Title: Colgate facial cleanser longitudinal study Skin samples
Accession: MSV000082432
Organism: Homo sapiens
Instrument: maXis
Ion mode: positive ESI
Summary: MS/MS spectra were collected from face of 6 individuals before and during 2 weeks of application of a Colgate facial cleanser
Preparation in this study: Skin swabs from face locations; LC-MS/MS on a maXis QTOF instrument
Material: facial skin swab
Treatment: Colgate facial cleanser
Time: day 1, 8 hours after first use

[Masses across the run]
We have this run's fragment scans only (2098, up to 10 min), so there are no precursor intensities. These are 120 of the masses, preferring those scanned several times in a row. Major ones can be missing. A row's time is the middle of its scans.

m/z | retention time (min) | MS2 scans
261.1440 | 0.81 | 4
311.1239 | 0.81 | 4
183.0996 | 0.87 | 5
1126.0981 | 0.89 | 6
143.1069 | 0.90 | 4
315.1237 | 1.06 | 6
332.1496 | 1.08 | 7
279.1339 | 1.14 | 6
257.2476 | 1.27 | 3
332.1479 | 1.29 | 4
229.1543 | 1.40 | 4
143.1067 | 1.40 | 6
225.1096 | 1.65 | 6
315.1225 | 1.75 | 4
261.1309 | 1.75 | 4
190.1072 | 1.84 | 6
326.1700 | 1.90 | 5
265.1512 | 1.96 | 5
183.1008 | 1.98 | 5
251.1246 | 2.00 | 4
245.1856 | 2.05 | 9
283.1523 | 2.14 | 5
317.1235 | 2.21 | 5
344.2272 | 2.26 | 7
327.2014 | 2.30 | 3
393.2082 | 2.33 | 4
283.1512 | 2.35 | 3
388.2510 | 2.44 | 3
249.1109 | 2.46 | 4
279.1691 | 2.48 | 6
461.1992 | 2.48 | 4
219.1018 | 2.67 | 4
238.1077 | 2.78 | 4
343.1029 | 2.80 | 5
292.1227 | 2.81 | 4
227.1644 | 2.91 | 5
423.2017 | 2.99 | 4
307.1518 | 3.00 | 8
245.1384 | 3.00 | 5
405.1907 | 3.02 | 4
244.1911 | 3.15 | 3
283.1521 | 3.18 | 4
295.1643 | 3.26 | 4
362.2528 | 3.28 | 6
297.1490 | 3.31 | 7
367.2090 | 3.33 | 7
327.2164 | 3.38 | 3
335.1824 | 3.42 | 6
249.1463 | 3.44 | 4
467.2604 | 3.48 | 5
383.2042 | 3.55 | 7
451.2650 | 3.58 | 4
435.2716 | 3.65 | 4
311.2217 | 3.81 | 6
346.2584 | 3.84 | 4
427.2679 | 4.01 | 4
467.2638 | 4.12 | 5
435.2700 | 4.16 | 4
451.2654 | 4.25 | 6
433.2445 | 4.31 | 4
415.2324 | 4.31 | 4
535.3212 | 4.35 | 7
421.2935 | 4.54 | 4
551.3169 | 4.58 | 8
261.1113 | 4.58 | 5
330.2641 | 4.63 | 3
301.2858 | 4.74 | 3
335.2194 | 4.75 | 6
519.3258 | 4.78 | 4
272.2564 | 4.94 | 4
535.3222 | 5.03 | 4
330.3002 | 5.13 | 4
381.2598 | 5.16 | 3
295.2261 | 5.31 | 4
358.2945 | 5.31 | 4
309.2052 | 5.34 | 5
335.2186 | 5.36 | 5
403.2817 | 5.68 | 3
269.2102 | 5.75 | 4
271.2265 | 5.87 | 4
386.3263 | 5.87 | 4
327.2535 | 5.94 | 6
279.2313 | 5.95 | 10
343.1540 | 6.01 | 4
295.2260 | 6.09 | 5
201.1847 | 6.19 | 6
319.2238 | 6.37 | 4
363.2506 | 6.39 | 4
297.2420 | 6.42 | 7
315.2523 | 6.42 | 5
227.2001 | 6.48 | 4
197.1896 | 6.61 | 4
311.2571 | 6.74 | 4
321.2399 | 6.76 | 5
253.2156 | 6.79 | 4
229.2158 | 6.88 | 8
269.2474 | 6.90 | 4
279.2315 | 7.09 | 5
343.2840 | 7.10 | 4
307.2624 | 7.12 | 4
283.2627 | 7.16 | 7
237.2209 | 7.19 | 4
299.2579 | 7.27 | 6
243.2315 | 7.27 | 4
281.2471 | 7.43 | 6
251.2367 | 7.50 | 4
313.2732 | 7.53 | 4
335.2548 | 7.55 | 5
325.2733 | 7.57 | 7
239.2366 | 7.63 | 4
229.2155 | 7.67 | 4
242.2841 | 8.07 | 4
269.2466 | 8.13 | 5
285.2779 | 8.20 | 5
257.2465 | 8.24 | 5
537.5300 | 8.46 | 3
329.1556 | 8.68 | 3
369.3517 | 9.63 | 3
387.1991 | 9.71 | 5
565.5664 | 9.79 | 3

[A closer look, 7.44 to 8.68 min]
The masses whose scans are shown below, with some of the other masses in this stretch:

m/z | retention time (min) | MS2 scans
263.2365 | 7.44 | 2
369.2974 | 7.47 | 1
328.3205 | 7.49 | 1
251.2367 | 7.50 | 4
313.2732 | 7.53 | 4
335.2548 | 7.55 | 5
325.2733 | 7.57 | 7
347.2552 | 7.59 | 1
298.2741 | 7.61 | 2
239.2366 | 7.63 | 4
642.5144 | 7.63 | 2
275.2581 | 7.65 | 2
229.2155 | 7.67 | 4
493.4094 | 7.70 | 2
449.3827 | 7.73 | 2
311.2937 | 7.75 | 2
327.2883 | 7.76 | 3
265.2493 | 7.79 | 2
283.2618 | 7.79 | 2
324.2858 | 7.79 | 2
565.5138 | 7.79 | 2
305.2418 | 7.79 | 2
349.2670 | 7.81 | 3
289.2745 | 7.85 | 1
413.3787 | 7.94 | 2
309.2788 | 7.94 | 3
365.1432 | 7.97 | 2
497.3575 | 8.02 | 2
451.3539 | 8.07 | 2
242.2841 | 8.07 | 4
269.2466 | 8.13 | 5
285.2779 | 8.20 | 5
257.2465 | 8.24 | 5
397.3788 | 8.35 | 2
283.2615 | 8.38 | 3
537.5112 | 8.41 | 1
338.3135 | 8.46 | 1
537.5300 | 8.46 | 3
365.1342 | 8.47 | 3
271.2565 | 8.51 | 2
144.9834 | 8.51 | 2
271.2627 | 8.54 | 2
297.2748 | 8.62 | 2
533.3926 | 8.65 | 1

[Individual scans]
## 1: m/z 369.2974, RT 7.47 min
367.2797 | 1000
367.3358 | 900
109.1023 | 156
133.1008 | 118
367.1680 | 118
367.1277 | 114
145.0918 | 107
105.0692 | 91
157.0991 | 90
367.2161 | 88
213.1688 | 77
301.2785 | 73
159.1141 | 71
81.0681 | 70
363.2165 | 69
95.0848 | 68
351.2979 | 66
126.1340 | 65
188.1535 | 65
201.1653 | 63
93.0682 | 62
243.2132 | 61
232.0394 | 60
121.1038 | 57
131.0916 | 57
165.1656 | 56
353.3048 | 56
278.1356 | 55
Tentative composition C22H41O4+. This scan alone may not settle the call. Some main peaks are unassigned, so the spectrum may be mixed.

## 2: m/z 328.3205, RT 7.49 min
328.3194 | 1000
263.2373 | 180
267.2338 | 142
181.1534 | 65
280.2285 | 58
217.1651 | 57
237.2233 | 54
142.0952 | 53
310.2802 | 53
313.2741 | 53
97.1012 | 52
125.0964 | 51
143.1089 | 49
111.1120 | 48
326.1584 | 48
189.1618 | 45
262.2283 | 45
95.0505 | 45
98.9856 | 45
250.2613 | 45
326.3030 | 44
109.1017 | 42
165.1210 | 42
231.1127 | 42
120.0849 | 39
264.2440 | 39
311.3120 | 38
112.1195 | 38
Tentative composition C20H42NO2+.

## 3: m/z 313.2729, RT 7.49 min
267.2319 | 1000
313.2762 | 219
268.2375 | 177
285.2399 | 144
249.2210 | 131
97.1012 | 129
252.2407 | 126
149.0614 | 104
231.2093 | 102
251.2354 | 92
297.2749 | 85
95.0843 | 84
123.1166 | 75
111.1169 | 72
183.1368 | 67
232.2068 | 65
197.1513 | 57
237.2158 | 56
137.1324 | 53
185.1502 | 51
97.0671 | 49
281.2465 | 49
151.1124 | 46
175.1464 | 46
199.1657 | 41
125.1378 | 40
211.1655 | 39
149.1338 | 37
Neutral losses: C2H6O to 267.2319. Assigned ions: 267.2319 C17H31O2+, 249.2210 C17H29O+. Likely formula C19H36O3 ([M+H]+, ion C19H37O3+).

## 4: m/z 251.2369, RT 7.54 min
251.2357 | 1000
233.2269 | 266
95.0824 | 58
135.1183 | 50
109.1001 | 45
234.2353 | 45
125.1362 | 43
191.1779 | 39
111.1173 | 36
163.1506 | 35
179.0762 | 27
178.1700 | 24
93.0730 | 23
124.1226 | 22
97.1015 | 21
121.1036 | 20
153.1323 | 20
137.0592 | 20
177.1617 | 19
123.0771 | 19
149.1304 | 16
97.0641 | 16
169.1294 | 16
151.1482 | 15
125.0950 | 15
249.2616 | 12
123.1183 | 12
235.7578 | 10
Fragments: 233.2269 C17H29+, 135.1183 C10H15+, 109.1001 C8H13+. Ion formula C17H31O+; adduct and structure open.

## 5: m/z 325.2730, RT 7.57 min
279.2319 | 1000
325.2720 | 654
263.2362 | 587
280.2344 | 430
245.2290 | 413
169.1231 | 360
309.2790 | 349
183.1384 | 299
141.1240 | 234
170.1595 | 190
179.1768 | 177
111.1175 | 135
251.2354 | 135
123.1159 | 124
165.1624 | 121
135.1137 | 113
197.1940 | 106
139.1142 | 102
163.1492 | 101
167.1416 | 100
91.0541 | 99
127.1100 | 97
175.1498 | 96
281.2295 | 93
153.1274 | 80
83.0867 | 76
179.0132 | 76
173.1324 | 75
Fragment formulas: 279.2319 C18H31O2+, 263.2362 C18H31O+, 183.1384 C11H19O2+, 169.1231 C10H17O2+. Ion formula C20H37O3+; adduct and structure open.

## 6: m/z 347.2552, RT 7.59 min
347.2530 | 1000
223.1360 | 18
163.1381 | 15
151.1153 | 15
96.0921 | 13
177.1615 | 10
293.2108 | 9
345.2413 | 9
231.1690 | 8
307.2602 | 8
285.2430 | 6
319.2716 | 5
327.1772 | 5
Tentative composition C20H36NaO3+. This ion alone may not settle the call.

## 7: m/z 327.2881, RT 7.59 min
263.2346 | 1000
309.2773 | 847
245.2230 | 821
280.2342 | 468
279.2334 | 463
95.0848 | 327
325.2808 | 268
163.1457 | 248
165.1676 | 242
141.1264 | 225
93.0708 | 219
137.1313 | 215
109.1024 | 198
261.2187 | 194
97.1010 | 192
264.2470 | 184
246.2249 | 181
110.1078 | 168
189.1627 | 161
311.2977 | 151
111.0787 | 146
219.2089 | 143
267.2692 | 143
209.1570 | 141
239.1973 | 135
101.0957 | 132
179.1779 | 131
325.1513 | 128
Neutral losses: H2O to 309.2773, C2H4O2 to 267.2692. Ion formula C20H39O3+; adduct and structure open.

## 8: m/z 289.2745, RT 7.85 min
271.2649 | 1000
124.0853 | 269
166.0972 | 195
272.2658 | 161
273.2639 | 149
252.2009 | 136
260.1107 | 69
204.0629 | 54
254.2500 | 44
Neutral losses: H2O to 271.2649. Formula candidates: C17H37O3+, score 0.59. The first would be C17H36O3 as [M+H]+.

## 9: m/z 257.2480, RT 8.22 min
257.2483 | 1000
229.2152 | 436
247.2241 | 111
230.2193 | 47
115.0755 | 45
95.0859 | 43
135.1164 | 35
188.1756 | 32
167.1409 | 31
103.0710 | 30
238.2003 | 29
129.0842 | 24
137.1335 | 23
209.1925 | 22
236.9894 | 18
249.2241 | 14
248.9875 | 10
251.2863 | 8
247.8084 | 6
[M+H]+ of C16H32O2; a weak lead is Ethyl myristate, CCCCCCCCCCCCCC(=O)OCC or something close to it. Likely class: Fatty Acyls.

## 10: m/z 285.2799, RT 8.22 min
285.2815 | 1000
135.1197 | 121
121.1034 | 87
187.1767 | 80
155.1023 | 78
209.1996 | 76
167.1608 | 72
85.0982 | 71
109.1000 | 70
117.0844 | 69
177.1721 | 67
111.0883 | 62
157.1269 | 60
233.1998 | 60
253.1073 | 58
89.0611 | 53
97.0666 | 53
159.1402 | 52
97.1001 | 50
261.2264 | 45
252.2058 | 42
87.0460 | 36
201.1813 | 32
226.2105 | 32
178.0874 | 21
Tentative composition C18H37O2+. This scan alone may not settle the call.

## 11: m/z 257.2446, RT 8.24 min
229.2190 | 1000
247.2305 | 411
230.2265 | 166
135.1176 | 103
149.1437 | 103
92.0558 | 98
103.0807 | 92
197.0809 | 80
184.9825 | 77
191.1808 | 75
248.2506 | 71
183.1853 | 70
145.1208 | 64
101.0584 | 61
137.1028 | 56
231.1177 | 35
Ion formula C16H33O2+; adduct and structure open. This scan alone may not settle the call.

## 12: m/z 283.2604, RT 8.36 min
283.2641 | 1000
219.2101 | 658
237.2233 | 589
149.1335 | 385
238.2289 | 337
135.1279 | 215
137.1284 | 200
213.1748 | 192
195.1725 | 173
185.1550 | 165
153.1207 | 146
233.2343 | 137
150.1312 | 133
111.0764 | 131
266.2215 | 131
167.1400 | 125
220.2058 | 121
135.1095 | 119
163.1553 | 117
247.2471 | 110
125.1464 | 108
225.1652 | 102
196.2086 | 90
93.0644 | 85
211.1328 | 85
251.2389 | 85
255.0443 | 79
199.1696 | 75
Ion formula C18H35O2+; adduct and structure open. This scan alone may not settle the call.

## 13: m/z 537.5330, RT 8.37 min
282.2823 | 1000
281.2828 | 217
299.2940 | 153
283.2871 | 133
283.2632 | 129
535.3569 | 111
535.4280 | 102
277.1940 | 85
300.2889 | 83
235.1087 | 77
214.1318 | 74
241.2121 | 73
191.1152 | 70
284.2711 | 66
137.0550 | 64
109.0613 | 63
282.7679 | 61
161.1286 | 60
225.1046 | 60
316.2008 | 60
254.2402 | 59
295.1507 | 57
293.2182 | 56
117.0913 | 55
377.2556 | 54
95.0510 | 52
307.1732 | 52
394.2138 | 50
Ion formula C34H69N2O2+; adduct and structure open. This scan alone may not settle the call.

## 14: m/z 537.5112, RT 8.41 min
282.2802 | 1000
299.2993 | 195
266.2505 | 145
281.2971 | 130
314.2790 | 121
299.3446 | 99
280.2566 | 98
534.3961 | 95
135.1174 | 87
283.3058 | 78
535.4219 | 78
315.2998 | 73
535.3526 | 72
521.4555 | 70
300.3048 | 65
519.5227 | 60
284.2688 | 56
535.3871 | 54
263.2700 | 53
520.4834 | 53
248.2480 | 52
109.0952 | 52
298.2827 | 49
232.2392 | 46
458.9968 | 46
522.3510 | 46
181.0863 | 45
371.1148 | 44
Small ions: 135.1174 C10H15+. Formula candidates: C32H65N4O2+, score 0.31.

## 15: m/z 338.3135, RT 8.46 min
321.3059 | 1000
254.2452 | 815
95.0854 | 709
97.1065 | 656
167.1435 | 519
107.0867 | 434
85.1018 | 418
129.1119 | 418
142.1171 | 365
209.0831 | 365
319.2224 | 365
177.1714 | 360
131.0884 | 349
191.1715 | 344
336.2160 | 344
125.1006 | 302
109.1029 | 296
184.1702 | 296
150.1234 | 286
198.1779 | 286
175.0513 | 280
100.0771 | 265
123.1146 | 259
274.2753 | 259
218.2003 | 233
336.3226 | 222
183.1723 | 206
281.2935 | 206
Small ions: 150.1234 C5H16N3O2+, 107.0867 C8H11+, 100.0771 C5H10NO+, 95.0854 C7H11+, 85.1018 C6H13+.

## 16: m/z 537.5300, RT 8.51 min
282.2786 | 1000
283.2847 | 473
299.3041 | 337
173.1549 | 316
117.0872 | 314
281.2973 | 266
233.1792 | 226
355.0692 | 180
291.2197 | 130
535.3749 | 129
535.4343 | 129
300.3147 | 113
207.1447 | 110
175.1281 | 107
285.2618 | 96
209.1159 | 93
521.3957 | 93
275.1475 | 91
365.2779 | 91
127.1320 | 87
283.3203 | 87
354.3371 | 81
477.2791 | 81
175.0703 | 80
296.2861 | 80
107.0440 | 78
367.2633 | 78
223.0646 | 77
Likely formula C34H68N2O2 ([M+H]+, ion C34H69N2O2+). This scan alone may not settle the call.
Ranked candidates for C34H68N2O2 [M+H]+:
  0.21 N-[2-(hexadecanoylamino)ethyl]hexadecanamide, CCCCCCCCCCCCCCCC(=O)NCCNC(=O)CCCCCCCCCCCCCCC
  0.03 2-hexyl-N-[2-(2-hexyldecanoylamino)ethyl]decanamide, CCCCCCCCC(CCCCCC)C(=O)NCCNC(=O)C(CCCCCC)CCCCCCCC
  0.76 something else

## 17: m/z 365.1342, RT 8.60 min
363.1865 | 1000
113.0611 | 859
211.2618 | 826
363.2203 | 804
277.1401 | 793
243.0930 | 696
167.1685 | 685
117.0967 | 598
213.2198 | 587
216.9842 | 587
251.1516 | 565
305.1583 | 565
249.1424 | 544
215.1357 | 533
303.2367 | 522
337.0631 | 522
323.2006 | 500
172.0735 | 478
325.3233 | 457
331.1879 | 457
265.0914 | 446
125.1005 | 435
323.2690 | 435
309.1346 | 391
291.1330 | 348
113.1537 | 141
Neutral losses: C2H2O3 to 291.1330. Small ions: 113.0611 C6H9O2+.

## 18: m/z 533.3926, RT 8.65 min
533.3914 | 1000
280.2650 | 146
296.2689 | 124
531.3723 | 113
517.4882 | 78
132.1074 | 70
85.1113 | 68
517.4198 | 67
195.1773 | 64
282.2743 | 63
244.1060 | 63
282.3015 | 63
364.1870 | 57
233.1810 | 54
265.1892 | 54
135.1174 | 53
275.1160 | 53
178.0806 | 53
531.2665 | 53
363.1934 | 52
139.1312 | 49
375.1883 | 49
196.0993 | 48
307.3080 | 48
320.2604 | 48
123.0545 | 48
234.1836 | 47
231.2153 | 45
Small ions: 135.1174 C10H15+.

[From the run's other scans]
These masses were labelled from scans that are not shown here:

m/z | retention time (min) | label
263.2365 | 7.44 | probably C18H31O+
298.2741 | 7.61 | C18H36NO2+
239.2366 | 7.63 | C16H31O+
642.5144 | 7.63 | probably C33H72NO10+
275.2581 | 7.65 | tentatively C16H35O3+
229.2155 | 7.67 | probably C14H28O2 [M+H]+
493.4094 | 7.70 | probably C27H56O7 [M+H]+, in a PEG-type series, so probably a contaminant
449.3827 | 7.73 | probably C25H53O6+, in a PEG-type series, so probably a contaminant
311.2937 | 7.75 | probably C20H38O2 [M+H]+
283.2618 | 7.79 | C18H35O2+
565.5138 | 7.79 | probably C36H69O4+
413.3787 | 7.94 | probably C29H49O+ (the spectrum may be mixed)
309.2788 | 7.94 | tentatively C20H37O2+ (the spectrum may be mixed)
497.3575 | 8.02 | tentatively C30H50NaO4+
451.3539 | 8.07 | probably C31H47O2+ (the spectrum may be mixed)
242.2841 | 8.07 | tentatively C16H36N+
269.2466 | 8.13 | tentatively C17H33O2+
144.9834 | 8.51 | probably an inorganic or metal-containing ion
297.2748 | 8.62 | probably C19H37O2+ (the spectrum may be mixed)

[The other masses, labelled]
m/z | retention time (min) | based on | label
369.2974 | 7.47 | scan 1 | tentatively C22H41O4+ (the spectrum may be mixed)
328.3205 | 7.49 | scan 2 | tentatively C20H42NO2+
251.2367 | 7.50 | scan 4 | C17H31O+
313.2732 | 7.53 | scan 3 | probably C19H36O3 [M+H]+
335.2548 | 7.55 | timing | probably [M+Na]+ of the molecule that gives 313.2732 (C19H36O3)
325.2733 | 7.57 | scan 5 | C20H37O3+
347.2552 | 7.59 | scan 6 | tentatively C20H36NaO3+
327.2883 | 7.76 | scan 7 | probably C20H39O3+
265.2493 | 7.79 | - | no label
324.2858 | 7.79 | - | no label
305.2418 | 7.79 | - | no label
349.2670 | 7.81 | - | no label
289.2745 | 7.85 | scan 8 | no label
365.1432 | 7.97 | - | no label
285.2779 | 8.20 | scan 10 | tentatively C18H37O2+
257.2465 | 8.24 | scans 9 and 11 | tentatively Ethyl myristate or an isomer, C16H32O2 [M+H]+
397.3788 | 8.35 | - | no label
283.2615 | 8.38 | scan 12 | probably C18H35O2+
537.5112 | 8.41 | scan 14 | no label
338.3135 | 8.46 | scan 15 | no label
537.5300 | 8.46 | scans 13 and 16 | probably C34H68N2O2 [M+H]+
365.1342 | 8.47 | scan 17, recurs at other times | no label (perhaps background, or a peak's tail)
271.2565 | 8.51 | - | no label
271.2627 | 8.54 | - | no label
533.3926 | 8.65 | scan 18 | no label

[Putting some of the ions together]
- At 7.53 min, 2 masses probably come from one molecule, C19H36O3: 313.2732 [M+H]+ and 335.2548 [M+Na]+.